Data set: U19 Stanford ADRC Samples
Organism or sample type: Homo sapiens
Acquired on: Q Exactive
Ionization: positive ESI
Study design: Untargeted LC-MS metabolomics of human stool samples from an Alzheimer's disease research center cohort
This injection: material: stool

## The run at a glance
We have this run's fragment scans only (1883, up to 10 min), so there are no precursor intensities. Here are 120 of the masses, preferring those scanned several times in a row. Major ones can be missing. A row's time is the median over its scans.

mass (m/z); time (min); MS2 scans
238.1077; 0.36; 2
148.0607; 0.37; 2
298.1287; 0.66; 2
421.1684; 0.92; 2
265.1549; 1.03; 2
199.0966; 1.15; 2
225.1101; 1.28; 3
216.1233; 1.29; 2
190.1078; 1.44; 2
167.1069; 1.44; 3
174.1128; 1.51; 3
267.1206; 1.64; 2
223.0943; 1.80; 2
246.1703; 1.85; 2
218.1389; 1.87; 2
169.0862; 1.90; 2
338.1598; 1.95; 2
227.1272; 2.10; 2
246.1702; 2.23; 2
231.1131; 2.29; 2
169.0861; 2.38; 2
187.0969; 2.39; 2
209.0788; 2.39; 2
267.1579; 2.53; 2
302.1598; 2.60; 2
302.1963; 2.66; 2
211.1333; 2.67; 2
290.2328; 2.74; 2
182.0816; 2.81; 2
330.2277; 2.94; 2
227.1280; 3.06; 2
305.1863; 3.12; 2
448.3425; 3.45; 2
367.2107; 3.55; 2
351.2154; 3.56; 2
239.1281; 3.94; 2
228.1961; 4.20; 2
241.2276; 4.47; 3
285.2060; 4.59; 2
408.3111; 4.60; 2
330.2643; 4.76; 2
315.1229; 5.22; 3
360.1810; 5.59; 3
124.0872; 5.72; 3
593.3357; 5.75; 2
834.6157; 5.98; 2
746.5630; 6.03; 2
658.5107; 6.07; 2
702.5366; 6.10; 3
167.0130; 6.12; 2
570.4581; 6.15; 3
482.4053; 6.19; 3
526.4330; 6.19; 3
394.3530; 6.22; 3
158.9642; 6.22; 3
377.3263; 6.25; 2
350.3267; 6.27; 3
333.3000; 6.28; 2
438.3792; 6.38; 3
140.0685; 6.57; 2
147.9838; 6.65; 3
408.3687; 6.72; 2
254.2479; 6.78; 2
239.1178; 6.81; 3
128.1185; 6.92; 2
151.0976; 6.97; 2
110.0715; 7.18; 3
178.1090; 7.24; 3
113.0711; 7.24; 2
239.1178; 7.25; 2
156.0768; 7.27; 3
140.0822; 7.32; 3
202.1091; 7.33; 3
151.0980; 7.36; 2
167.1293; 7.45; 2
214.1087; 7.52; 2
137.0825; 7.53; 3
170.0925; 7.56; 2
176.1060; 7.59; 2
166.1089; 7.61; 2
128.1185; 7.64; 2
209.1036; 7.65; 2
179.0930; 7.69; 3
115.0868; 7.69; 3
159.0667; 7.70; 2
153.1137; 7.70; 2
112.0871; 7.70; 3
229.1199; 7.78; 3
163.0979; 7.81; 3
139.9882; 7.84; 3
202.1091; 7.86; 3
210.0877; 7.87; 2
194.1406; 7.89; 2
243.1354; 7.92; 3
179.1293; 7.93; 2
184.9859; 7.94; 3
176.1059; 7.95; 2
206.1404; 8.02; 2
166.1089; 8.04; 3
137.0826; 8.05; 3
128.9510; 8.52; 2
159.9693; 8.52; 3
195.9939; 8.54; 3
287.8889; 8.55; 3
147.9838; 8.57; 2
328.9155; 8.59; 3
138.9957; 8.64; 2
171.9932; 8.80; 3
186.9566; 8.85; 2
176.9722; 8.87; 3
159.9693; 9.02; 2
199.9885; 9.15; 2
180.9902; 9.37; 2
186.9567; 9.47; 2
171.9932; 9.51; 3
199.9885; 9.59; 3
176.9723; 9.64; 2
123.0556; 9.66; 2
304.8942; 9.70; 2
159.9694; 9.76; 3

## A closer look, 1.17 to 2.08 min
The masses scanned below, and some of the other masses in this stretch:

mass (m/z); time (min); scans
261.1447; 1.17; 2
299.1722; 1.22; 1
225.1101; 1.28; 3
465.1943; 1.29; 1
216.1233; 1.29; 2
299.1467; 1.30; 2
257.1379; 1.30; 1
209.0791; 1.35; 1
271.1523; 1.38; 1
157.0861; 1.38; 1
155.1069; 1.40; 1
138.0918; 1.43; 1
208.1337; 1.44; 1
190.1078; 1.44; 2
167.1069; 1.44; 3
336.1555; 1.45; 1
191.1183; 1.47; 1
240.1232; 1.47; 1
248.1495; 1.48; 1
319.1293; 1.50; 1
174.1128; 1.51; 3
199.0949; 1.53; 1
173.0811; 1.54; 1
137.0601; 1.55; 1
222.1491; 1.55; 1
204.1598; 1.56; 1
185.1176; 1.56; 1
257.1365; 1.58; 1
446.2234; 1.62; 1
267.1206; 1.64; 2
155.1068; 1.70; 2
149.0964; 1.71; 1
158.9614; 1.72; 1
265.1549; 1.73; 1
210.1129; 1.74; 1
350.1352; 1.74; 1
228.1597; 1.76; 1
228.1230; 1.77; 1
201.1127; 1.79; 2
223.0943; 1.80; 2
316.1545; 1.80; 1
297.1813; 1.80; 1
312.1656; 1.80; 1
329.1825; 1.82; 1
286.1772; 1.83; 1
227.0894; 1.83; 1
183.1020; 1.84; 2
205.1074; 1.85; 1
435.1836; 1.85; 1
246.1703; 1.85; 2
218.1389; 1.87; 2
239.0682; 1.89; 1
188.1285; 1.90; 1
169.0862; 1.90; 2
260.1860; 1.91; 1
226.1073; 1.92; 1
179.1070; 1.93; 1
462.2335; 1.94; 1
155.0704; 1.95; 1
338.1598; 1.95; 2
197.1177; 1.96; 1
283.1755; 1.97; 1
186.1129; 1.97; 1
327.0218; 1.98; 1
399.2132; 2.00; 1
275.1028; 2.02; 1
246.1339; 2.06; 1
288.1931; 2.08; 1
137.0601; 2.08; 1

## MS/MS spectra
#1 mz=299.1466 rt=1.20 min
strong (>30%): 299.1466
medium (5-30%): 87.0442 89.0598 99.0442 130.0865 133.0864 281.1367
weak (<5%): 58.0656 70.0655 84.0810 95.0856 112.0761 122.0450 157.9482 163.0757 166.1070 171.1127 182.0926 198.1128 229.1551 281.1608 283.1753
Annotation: Formula only (level 4): C11H18N6O4, [M+H]+.
Fragment ions: 299.1466 precursor; 281.1367 C11H17N6O3+ (H2O lost); 182.0926 C8H12N3O2+; 171.1127 C8H15N2O2+; 166.1070 C6H16NO4+; 133.0864 C6H13O3+; 130.0865 C6H12NO2+; 122.0450 C3H8NO4+; 112.0761 C6H10NO+; 99.0442 C5H7O2+; 95.0856 C7H11+; 89.0598 C4H9O2+; 87.0442 C4H7O2+; 84.0810 C5H10N+; 70.0655 C4H8N+; 58.0656 C3H8N+

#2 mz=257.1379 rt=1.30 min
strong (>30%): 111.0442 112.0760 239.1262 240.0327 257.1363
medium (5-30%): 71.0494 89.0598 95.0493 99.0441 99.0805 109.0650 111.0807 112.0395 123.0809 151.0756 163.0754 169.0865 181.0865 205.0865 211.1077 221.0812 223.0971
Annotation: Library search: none. No confident formula. Neutral losses: C6H10O4 to 111.0807. Small ions: 169.0865 C9H13O3+, 123.0809 C8H11O+, 112.0760 C6H10NO+, 111.0807 C7H11O+, 111.0442 C6H7O2+, 109.0650 C7H9O+, 99.0805 C6H11O+, 99.0441 C5H7O2+, 95.0493 C6H7O+, 89.0598 C4H9O2+, 71.0494 C4H7O+.

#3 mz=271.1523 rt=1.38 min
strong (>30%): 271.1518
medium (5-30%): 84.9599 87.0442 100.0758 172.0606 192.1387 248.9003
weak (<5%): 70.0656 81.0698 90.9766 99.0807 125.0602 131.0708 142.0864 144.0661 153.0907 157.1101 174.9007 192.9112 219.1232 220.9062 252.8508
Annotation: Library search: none. No confident formula. Small ions: 131.0708 C6H11O3+, 100.0758 C5H10NO+, 99.0807 C6H11O+, 87.0442 C4H7O2+, 81.0698 C6H9+, 70.0656 C4H8N+.

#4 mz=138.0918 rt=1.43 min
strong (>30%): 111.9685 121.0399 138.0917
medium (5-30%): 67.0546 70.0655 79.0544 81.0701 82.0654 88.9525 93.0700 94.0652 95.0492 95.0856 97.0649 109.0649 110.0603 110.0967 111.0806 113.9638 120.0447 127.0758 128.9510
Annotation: Best ion formula, uncertain: C8H12NO+.
Fragment ions: 138.0917 precursor; 111.0806 C7H11O+ (HCN lost); 110.0967 C7H12N+ (CO lost); 110.0603 C6H8NO+ (C2H4 lost); 109.0649 C7H9O+ (CH3N lost); 97.0649 C6H9O+ (C2H3N lost); 95.0856 C7H11+ (HNCO lost); 95.0492 C6H7O+ (C2H5N lost); 94.0652 C6H8N+ (C2H4O lost); 93.0700 C7H9+ (CH3NO lost); 82.0654 C5H8N+ (C3H4O lost); 81.0701 C6H9+ (C2H3NO lost); 79.0544 C6H7+ (C2H5NO lost); 70.0655 C4H8N+ (C4H4O lost); 67.0546 C5H7+ (C3H5NO lost)

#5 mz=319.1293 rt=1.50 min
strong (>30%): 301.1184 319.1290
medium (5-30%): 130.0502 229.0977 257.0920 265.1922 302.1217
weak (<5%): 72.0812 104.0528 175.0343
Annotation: Best ion formula, uncertain: C16H19N2O5+.
Fragment ions: 319.1290 precursor; 301.1184 C16H17N2O4+ (H2O lost); 257.0920 C14H13N2O3+ (C2H6O2 lost); 229.0977 C13H13N2O2+ (C3H6O3 lost); 175.0343 C5H7N2O5+; 130.0502 C5H8NO3+; 72.0812 C4H10N+
Chance of each structure for C16H18N2O5 [M+H]+: OCc1cc2c([nH]c3ccccc32)c(C(O)C(O)C(O)CO)n1 (0.07); 1-(1H-perimidin-2-yl)pentane-1,2,3,4,5-pentol, OCC(O)C(O)C(O)C(O)C1=Nc2cccc3cccc(c23)N1 (0.05); something else (0.88)

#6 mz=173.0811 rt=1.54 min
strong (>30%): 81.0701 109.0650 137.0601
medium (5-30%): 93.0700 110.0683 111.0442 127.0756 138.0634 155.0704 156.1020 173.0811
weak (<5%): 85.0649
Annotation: Composition C8H13O4+; not identified further.
Fragment ions: 173.0811 precursor; 155.0704 C8H11O3+ (H2O lost); 137.0601 C8H9O2+ (2 H2O lost); 127.0756 C7H11O2+ (CH2O2 lost); 111.0442 C6H7O2+ (C2H6O2 lost); 109.0650 C7H9O+ (CH2O2 + H2O lost); 93.0700 C7H9+ (CH4O4 lost); 85.0649 C5H9O+ (C3H4O3 lost); 81.0701 C6H9+ (C2H4O4 lost)

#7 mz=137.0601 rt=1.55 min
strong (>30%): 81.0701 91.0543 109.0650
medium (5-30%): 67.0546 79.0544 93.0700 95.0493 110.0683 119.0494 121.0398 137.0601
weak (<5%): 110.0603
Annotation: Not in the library, but it fragments like 4-Methylcatechol (Cc1ccc(O)c(O)c1) offset by +12.0000 = +C. Likely C8H8O2, observed as [M+H]+. The scaffold is a hypothesis.
Fragment ions: 137.0601 precursor; 119.0494 C8H7O+ (H2O lost); 109.0650 C7H9O+ (CO lost); 95.0493 C6H7O+ (C2H2O lost); 93.0700 C7H9+ (CO2 lost); 91.0543 C7H7+ (CH2O2 lost); 81.0701 C6H9+ (C2O2 lost); 79.0544 C6H7+ (C2H2O2 lost); 67.0546 C5H7+ (C3H2O2 lost)

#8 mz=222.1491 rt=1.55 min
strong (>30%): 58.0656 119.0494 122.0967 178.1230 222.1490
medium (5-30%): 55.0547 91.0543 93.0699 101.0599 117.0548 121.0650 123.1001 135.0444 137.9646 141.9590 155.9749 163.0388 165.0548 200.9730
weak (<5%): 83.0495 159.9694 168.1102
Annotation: Composition C13H20NO2+; not identified further.
Fragment ions: 222.1490 precursor; 178.1230 C11H16NO+ (C2H4O lost); 135.0444 C8H7O2+ (C5H13N lost); 122.0967 C8H12N+; 121.0650 C8H9O+; 119.0494 C8H7O+; 101.0599 C5H9O2+; 93.0699 C7H9+; 91.0543 C7H7+; 83.0495 C5H7O+; 58.0656 C3H8N+; 55.0547 C4H7+

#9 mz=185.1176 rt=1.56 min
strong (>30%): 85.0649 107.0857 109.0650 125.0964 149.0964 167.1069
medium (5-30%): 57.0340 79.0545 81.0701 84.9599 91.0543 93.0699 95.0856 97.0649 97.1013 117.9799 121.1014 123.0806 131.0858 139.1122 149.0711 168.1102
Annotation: Composition C10H17O3+; not identified further.
Fragment ions: 167.1069 C10H15O2+ (H2O lost); 149.0964 C10H13O+ (2 H2O lost); 139.1122 C9H15O+ (CH2O2 lost); 131.0858 C10H11+ (3 H2O lost); 125.0964 C8H13O+ (C2H4O2 lost); 123.0806 C8H11O+ (C2H6O2 lost); 121.1014 C9H13+ (CH2O2 + H2O lost); 109.0650 C7H9O+ (C3H8O2 lost); 107.0857 C8H11+ (C2H6O3 lost); 97.1013 C7H13+ (C3H4O3 lost); 97.0649 C6H9O+ (C4H8O2 lost); 95.0856 C7H11+ (C3H6O3 lost); 93.0699 C7H9+ (C3H8O3 lost); 91.0543 C7H7+; 85.0649 C5H9O+; 81.0701 C6H9+; 79.0545 C6H7+; 57.0340 C3H5O+

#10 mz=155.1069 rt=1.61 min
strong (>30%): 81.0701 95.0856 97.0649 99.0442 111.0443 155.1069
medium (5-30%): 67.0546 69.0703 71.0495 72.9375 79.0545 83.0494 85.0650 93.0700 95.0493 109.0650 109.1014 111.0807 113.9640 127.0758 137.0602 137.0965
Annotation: Composition C9H15O2+; not identified further.
Fragment ions: 155.1069 precursor; 137.0965 C9H13O+ (H2O lost); 127.0758 C7H11O2+ (C2H4 lost); 111.0807 C7H11O+ (C2H4O lost); 111.0443 C6H7O2+ (C3H8 lost); 109.1014 C8H13+ (CH2O2 lost); 109.0650 C7H9O+ (C2H6O lost); 99.0442 C5H7O2+ (C4H8 lost); 97.0649 C6H9O+ (C3H6O lost); 95.0856 C7H11+ (C2H4O2 lost); 95.0493 C6H7O+ (C3H8O lost); 93.0700 C7H9+ (C2H6O2 lost); 85.0650 C5H9O+ (C4H6O lost); 83.0494 C5H7O+ (C4H8O lost); 81.0701 C6H9+ (C3H6O2 lost); 79.0545 C6H7+ (C3H8O2 lost); 71.0495 C4H7O+ (C5H8O lost); 69.0703 C5H9+ (C4H6O2 lost); 67.0546 C5H7+ (C4H8O2 lost)

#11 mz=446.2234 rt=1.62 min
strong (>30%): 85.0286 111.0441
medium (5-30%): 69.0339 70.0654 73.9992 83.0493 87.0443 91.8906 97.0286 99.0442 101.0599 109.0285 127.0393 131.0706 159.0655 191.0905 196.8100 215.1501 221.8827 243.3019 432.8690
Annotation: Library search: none. Candidate ion formulas, none certain: C17H36NO12+, score 0.57. Assuming C17H36NO12+: assigned product ions: 159.0655 C7H11O4+, 131.0706 C6H11O3+, 127.0393 C6H7O3+, 111.0441 C6H7O2+, 109.0285 C6H5O2+, 101.0599 C5H9O2+, 99.0442 C5H7O2+, 97.0286 C5H5O2+, 87.0443 C4H7O2+, 85.0286 C4H5O2+, 83.0493 C5H7O+, 69.0339 C4H5O+.

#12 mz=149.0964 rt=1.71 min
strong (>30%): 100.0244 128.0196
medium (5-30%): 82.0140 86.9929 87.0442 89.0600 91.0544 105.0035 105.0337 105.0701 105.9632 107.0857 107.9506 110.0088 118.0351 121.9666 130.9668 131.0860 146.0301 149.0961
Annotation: Best ion formula, uncertain: C10H13O+. Some main peaks are unassigned, so the spectrum may be mixed.

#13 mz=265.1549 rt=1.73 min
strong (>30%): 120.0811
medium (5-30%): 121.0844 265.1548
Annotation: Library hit: Phenylalanylvaline; C14H20N2O3; [M+H]+; C(c1ccccc1)C(N)C(=O)NC(C(=O)O)C(C)C.
Fragment ions: 265.1548 precursor; 120.0811 C8H10N+ phenylalanine immonium

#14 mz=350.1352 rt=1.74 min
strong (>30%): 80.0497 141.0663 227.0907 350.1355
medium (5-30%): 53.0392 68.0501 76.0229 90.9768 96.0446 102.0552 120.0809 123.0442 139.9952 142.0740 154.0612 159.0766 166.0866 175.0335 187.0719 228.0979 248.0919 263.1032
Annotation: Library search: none. Candidate ion formulas, none certain: C16H20N3O6+, score 0.84. If right, neutral C16H19N3O6, [M+H]+. Assuming C16H20N3O6+: assigned ions: 263.1032 C13H15N2O4+, 248.0919 C13H14NO4+, 228.0979 C9H14N3O4+, 187.0719 C7H11N2O4+, 166.0866 C9H12NO2+, 159.0766 C6H11N2O3+, 154.0612 C6H8N3O2+, 141.0663 C6H9N2O2+, 123.0442 C7H7O2+, 120.0809 C8H10N+, 102.0552 C4H8NO2+, 96.0446 C5H6NO+, 80.0497 C5H6N+, 68.0501 C4H6N+, 53.0392 C4H5+.

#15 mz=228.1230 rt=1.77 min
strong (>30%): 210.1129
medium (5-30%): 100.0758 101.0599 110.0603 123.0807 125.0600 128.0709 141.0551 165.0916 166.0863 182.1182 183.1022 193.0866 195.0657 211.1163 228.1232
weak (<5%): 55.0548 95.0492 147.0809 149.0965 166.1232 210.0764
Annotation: Composition C11H18NO4+; not identified further.
Fragment ions: 228.1232 precursor; 210.1129 C11H16NO3+ (H2O lost); 193.0866 C11H13O3+ (H2O + NH3 lost); 183.1022 C10H15O3+ (CH3NO lost); 182.1182 C10H16NO2+ (CH2O2 lost); 166.1232 C10H16NO+ (CH2O3 lost); 166.0863 C9H12NO2+ (C2H6O2 lost); 165.0916 C10H13O2+ (CH5NO2 lost); 149.0965 C10H13O+ (CH5NO3 lost); 147.0809 C10H11O+; 141.0551 C7H9O3+ (C4H9NO lost); 128.0709 C6H10NO2+; 125.0600 C7H9O2+; 123.0807 C8H11O+; 110.0603 C6H8NO+; 101.0599 C5H9O2+; 100.0758 C5H10NO+; 95.0492 C6H7O+; 55.0548 C4H7+

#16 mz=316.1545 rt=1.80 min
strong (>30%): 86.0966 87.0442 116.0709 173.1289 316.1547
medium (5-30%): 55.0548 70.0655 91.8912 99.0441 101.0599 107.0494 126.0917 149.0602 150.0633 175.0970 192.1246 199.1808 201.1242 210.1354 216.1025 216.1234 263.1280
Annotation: Composition C18H22NO4+; not identified further. This scan alone may not settle the call.
Fragment ions: 316.1547 precursor; 263.1280 C15H19O4+ (C3H3N lost); 216.1234 C10H18NO4+; 216.1025 C13H14NO2+; 175.0970 C8H15O4+; 149.0602 C9H9O2+; 126.0917 C7H12NO+; 116.0709 C5H10NO2+; 107.0494 C7H7O+; 101.0599 C5H9O2+; 99.0441 C5H7O2+; 87.0442 C4H7O2+; 86.0966 C5H12N+; 70.0655 C4H8N+; 55.0548 C4H7+

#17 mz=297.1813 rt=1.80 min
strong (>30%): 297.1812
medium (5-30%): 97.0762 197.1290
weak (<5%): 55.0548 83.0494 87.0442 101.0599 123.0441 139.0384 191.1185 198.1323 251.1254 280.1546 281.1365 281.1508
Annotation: Best ion formula, uncertain: C15H25N2O4+.
Fragment ions: 297.1812 precursor; 281.1508 C14H21N2O4+ (CH4 lost); 280.1546 C15H22NO4+ (NH3 lost); 197.1290 C10H17N2O2+; 191.1185 C11H15N2O+; 139.0384 C7H7O3+; 123.0441 C7H7O2+; 101.0599 C5H9O2+; 97.0762 C5H9N2+; 87.0442 C4H7O2+; 83.0494 C5H7O+; 55.0548 C4H7+

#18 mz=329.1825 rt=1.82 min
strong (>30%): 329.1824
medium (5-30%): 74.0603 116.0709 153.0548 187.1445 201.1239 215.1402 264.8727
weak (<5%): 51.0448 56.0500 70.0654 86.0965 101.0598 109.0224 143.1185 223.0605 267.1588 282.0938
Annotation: Best ion formula, uncertain: C14H25N4O5+. This scan alone may not settle the call.
Fragment ions: 329.1824 precursor; 267.1588 C13H21N3O3+•; 215.1402 C10H19N2O3+; 201.1239 C9H17N2O3+; 187.1445 C9H19N2O2+; 153.0548 C8H9O3+; 143.1185 C7H15N2O+; 116.0709 C5H10NO2+; 101.0598 C5H9O2+; 86.0965 C5H12N+; 74.0603 C3H8NO+; 70.0654 C4H8N+; 56.0500 C3H6N+
Chance of each structure for C14H24N4O5 [M+H]+: CC(N)C(=O)NC(C)C(=O)NC(C)C(=O)N1CCCC1C(=O)O (0.22); Asn-Val-Pro, CC(C)C(NC(=O)C(N)CC(N)=O)C(=O)N1CCCC1C(=O)O (0.05); something else (0.73)

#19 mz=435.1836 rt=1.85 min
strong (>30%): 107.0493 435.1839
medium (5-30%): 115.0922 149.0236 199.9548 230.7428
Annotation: [M+H]+ of C23H30O6S; best candidate, uncertain: Luseogliflozin, CCOc1ccc(Cc2cc(C3SC(CO)C(O)C(O)C3O)c(OC)cc2C)cc1.
Fragment ions: 435.1839 precursor; 149.0236 C8H5O3+; 107.0493 C7H7O+
Chance of each structure for C23H30O6S [M+H]+: Luseogliflozin, CCOc1ccc(Cc2cc(C3SC(CO)C(O)C(O)C3O)c(OC)cc2C)cc1 (0.65); something else (0.35)

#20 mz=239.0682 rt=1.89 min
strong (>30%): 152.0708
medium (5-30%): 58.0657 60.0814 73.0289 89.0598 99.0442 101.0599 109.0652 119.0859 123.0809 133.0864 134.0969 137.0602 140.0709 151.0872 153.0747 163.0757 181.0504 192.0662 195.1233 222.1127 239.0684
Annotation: Composition C10H16KO4+; not identified further. This ion alone may not settle the call.

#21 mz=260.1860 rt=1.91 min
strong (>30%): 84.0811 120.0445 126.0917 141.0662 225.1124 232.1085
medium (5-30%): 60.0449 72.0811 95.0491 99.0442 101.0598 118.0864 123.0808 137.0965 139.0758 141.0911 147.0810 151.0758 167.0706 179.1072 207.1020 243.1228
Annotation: Composition C13H26NO4+; not identified further. This scan alone may not settle the call.
Fragment ions: 179.1072 C11H15O2+; 147.0810 C10H11O+; 141.0911 C8H13O2+; 139.0758 C8H11O2+; 137.0965 C9H13O+; 126.0917 C7H12NO+; 123.0808 C8H11O+; 120.0445 C7H6NO+; 118.0864 C5H12NO2+; 101.0598 C5H9O2+; 99.0442 C5H7O2+; 95.0491 C6H7O+; 84.0811 C5H10N+; 72.0811 C4H10N+; 60.0449 C2H6NO+

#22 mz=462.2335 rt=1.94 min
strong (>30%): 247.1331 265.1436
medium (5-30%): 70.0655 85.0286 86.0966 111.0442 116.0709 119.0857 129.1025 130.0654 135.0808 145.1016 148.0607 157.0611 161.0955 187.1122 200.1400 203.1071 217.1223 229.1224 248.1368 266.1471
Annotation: Likely formula C21H32O10 ([M+NH4]+, ion C21H36NO10+).
Fragment ions: 265.1436 C15H21O4+; 247.1331 C15H19O3+; 229.1224 C15H17O2+; 217.1223 C14H17O2+; 203.1071 C13H15O2+; 187.1122 C13H15O+; 161.0955 C11H13O+; 145.1016 C11H13+; 135.0808 C9H11O+; 119.0857 C9H11+; 111.0442 C6H7O2+; 85.0286 C4H5O2+
Chance of each structure for C21H32O10 [M+NH4]+: dihydrophaseic acid 4-O-glucoside, CC(C=CC1(O)C2(C)COC1(C)CC(OC1OC(CO)C(O)C(O)C1O)C2)=CC(=O)O (0.40); CC1C2(OC3OC(CO)C(O)C(O)C3O)CC34CC(=O)OC3(CC(O)C4C)C1(C)CO2 (0.11); something else (0.49)

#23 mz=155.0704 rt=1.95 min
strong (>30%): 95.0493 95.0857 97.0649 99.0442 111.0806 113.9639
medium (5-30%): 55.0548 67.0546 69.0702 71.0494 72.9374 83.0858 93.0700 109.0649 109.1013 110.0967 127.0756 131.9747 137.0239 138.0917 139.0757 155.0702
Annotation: Likely formula C8H10O3 ([M+H]+, ion C8H11O3+).
Fragment ions: 155.0702 precursor; 127.0756 C7H11O2+ (CO lost); 111.0806 C7H11O+ (CO2 lost); 109.0649 C7H9O+ (CH2O2 lost); 99.0442 C5H7O2+ (C3H4O lost); 97.0649 C6H9O+ (C2H2O2 lost); 95.0493 C6H7O+ (C2H4O2 lost); 93.0700 C7H9+ (CH2O3 lost); 83.0858 C6H11+ (C2O3 lost); 71.0494 C4H7O+ (C4H4O2 lost); 69.0702 C5H9+ (C3H2O3 lost); 67.0546 C5H7+ (C3H4O3 lost); 55.0548 C4H7+

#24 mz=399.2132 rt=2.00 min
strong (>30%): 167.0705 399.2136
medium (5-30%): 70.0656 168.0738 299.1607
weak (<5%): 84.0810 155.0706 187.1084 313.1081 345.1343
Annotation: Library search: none. Candidate ion formulas, none certain: C19H31N2O7+, score 0.48. Small ions: 70.0656 C4H8N+.

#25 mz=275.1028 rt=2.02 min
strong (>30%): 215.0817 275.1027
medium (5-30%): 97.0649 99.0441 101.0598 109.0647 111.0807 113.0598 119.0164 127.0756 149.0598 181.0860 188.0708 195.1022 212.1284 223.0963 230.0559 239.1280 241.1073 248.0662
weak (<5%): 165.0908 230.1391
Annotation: Best ion formula, uncertain: C14H15N2O4+. The call may need more than this one scan.
Fragment ions: 275.1027 precursor; 215.0817 C12H11N2O2+ (C2H4O2 lost); 188.0708 C11H10NO2+ (C3H5NO2 lost); 181.0860 C10H13O3+ (C4H2N2O lost); 165.0908 C10H13O2+; 149.0598 C9H9O2+; 127.0756 C7H11O2+; 113.0598 C6H9O2+; 111.0807 C7H11O+; 109.0647 C7H9O+; 101.0598 C5H9O2+; 99.0441 C5H7O2+; 97.0649 C6H9O+

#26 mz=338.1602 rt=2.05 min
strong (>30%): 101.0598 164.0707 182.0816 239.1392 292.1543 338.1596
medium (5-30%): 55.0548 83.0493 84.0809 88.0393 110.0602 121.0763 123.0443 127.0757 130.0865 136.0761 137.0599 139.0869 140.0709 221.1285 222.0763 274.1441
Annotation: Likely formula C17H23NO6 ([M+H]+, ion C17H24NO6+).
Fragment ions: 338.1596 precursor; 292.1543 C16H22NO4+ (CH2O2 lost); 274.1441 C16H20NO3+ (CH2O2 + H2O lost); 222.0763 C11H12NO4+; 182.0816 C9H12NO3+; 164.0707 C9H10NO2+; 140.0709 C7H10NO2+; 137.0599 C8H9O2+; 136.0761 C8H10NO+; 130.0865 C6H12NO2+; 127.0757 C7H11O2+; 123.0443 C7H7O2+; 110.0602 C6H8NO+; 101.0598 C5H9O2+; 88.0393 C3H6NO2+; 84.0809 C5H10N+; 83.0493 C5H7O+; 55.0548 C4H7+

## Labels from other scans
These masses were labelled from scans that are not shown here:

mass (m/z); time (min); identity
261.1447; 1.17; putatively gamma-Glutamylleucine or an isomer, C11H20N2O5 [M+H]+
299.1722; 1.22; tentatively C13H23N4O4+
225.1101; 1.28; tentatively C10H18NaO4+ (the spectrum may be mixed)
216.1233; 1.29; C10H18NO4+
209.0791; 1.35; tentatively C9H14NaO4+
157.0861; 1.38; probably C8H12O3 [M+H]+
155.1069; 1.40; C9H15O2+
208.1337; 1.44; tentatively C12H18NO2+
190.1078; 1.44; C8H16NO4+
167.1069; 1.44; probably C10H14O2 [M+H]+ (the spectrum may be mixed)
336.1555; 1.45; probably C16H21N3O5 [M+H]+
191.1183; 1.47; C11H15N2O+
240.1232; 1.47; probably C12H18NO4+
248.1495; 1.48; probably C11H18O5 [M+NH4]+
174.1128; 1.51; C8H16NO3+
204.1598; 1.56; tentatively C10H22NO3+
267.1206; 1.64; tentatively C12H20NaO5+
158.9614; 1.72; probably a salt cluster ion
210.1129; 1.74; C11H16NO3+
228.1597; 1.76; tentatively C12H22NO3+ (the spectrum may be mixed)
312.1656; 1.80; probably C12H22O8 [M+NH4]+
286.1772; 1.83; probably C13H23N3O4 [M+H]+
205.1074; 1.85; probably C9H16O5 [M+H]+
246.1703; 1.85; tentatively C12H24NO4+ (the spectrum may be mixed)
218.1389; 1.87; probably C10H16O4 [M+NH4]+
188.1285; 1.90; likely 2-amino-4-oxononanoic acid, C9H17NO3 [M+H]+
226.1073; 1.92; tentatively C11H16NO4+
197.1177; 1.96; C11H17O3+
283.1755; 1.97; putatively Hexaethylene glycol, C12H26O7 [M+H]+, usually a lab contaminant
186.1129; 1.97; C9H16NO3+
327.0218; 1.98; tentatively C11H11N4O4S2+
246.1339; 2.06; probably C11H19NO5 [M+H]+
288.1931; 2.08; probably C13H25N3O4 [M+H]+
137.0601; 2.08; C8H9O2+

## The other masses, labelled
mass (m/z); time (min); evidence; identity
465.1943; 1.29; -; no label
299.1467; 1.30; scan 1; probably C11H18N6O4 [M+H]+
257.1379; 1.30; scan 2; no label
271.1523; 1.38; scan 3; no label
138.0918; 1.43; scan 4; tentatively C8H12NO+
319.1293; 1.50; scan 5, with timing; probably [M+H-NH3]+ of the molecule that gives 336.1555 (C16H21N3O5)
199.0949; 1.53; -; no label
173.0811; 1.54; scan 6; C8H13O4+
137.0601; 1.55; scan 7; probably C8H8O2 [M+H]+
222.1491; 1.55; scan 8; C13H20NO2+
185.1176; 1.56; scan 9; C10H17O3+
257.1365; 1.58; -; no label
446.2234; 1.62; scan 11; no label
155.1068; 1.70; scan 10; C9H15O2+
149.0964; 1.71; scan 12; tentatively C10H13O+ (the spectrum may be mixed)
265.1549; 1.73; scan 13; putatively Phenylalanylvaline, C14H20N2O3 [M+H]+
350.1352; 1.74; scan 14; no label
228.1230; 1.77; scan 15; C11H18NO4+
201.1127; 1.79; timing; probably [M+H]+ of the molecule that gives 218.1389 (C10H16O4)
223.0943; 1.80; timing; probably [M+Na]+ of the molecule that gives 218.1389 (C10H16O4)
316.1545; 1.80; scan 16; probably C18H22NO4+
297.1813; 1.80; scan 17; tentatively C15H25N2O4+
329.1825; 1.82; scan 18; tentatively C14H25N4O5+
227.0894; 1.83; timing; probably [M+Na]+ of the molecule that gives 205.1074 (C9H16O5)
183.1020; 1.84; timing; probably [M+H-H2O]+ of the molecule that gives 218.1389 (C10H16O4)
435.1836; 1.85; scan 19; tentatively Luseogliflozin, C23H30O6S [M+H]+
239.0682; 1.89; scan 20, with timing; probably [M+K]+ of the molecule that gives 218.1389 (C10H16O4)
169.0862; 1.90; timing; probably [M+H-2H2O]+ of the molecule that gives 205.1074 (C9H16O5)
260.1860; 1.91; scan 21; probably C13H26NO4+
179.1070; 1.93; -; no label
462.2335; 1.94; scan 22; probably C21H32O10 [M+NH4]+
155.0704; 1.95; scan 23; probably C8H10O3 [M+H]+
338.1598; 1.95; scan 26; probably C17H23NO6 [M+H]+
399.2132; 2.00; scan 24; no label
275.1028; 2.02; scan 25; tentatively C14H15N2O4+

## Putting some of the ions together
- At 1.45 min, 2 masses probably come from one molecule, C16H21N3O5: 336.1555 [M+H]+ and 319.1293 [M+H-NH3]+.
- At 1.85 min, 3 masses probably come from one molecule, C9H16O5: 205.1074 [M+H]+, 227.0894 [M+Na]+ and 169.0862 [M+H-2H2O]+.
- At 1.87 min, 5 masses probably come from one molecule, C10H16O4: 218.1389 [M+NH4]+, 201.1127 [M+H]+, 223.0943 [M+Na]+, 239.0682 [M+K]+ and 183.1020 [M+H-H2O]+.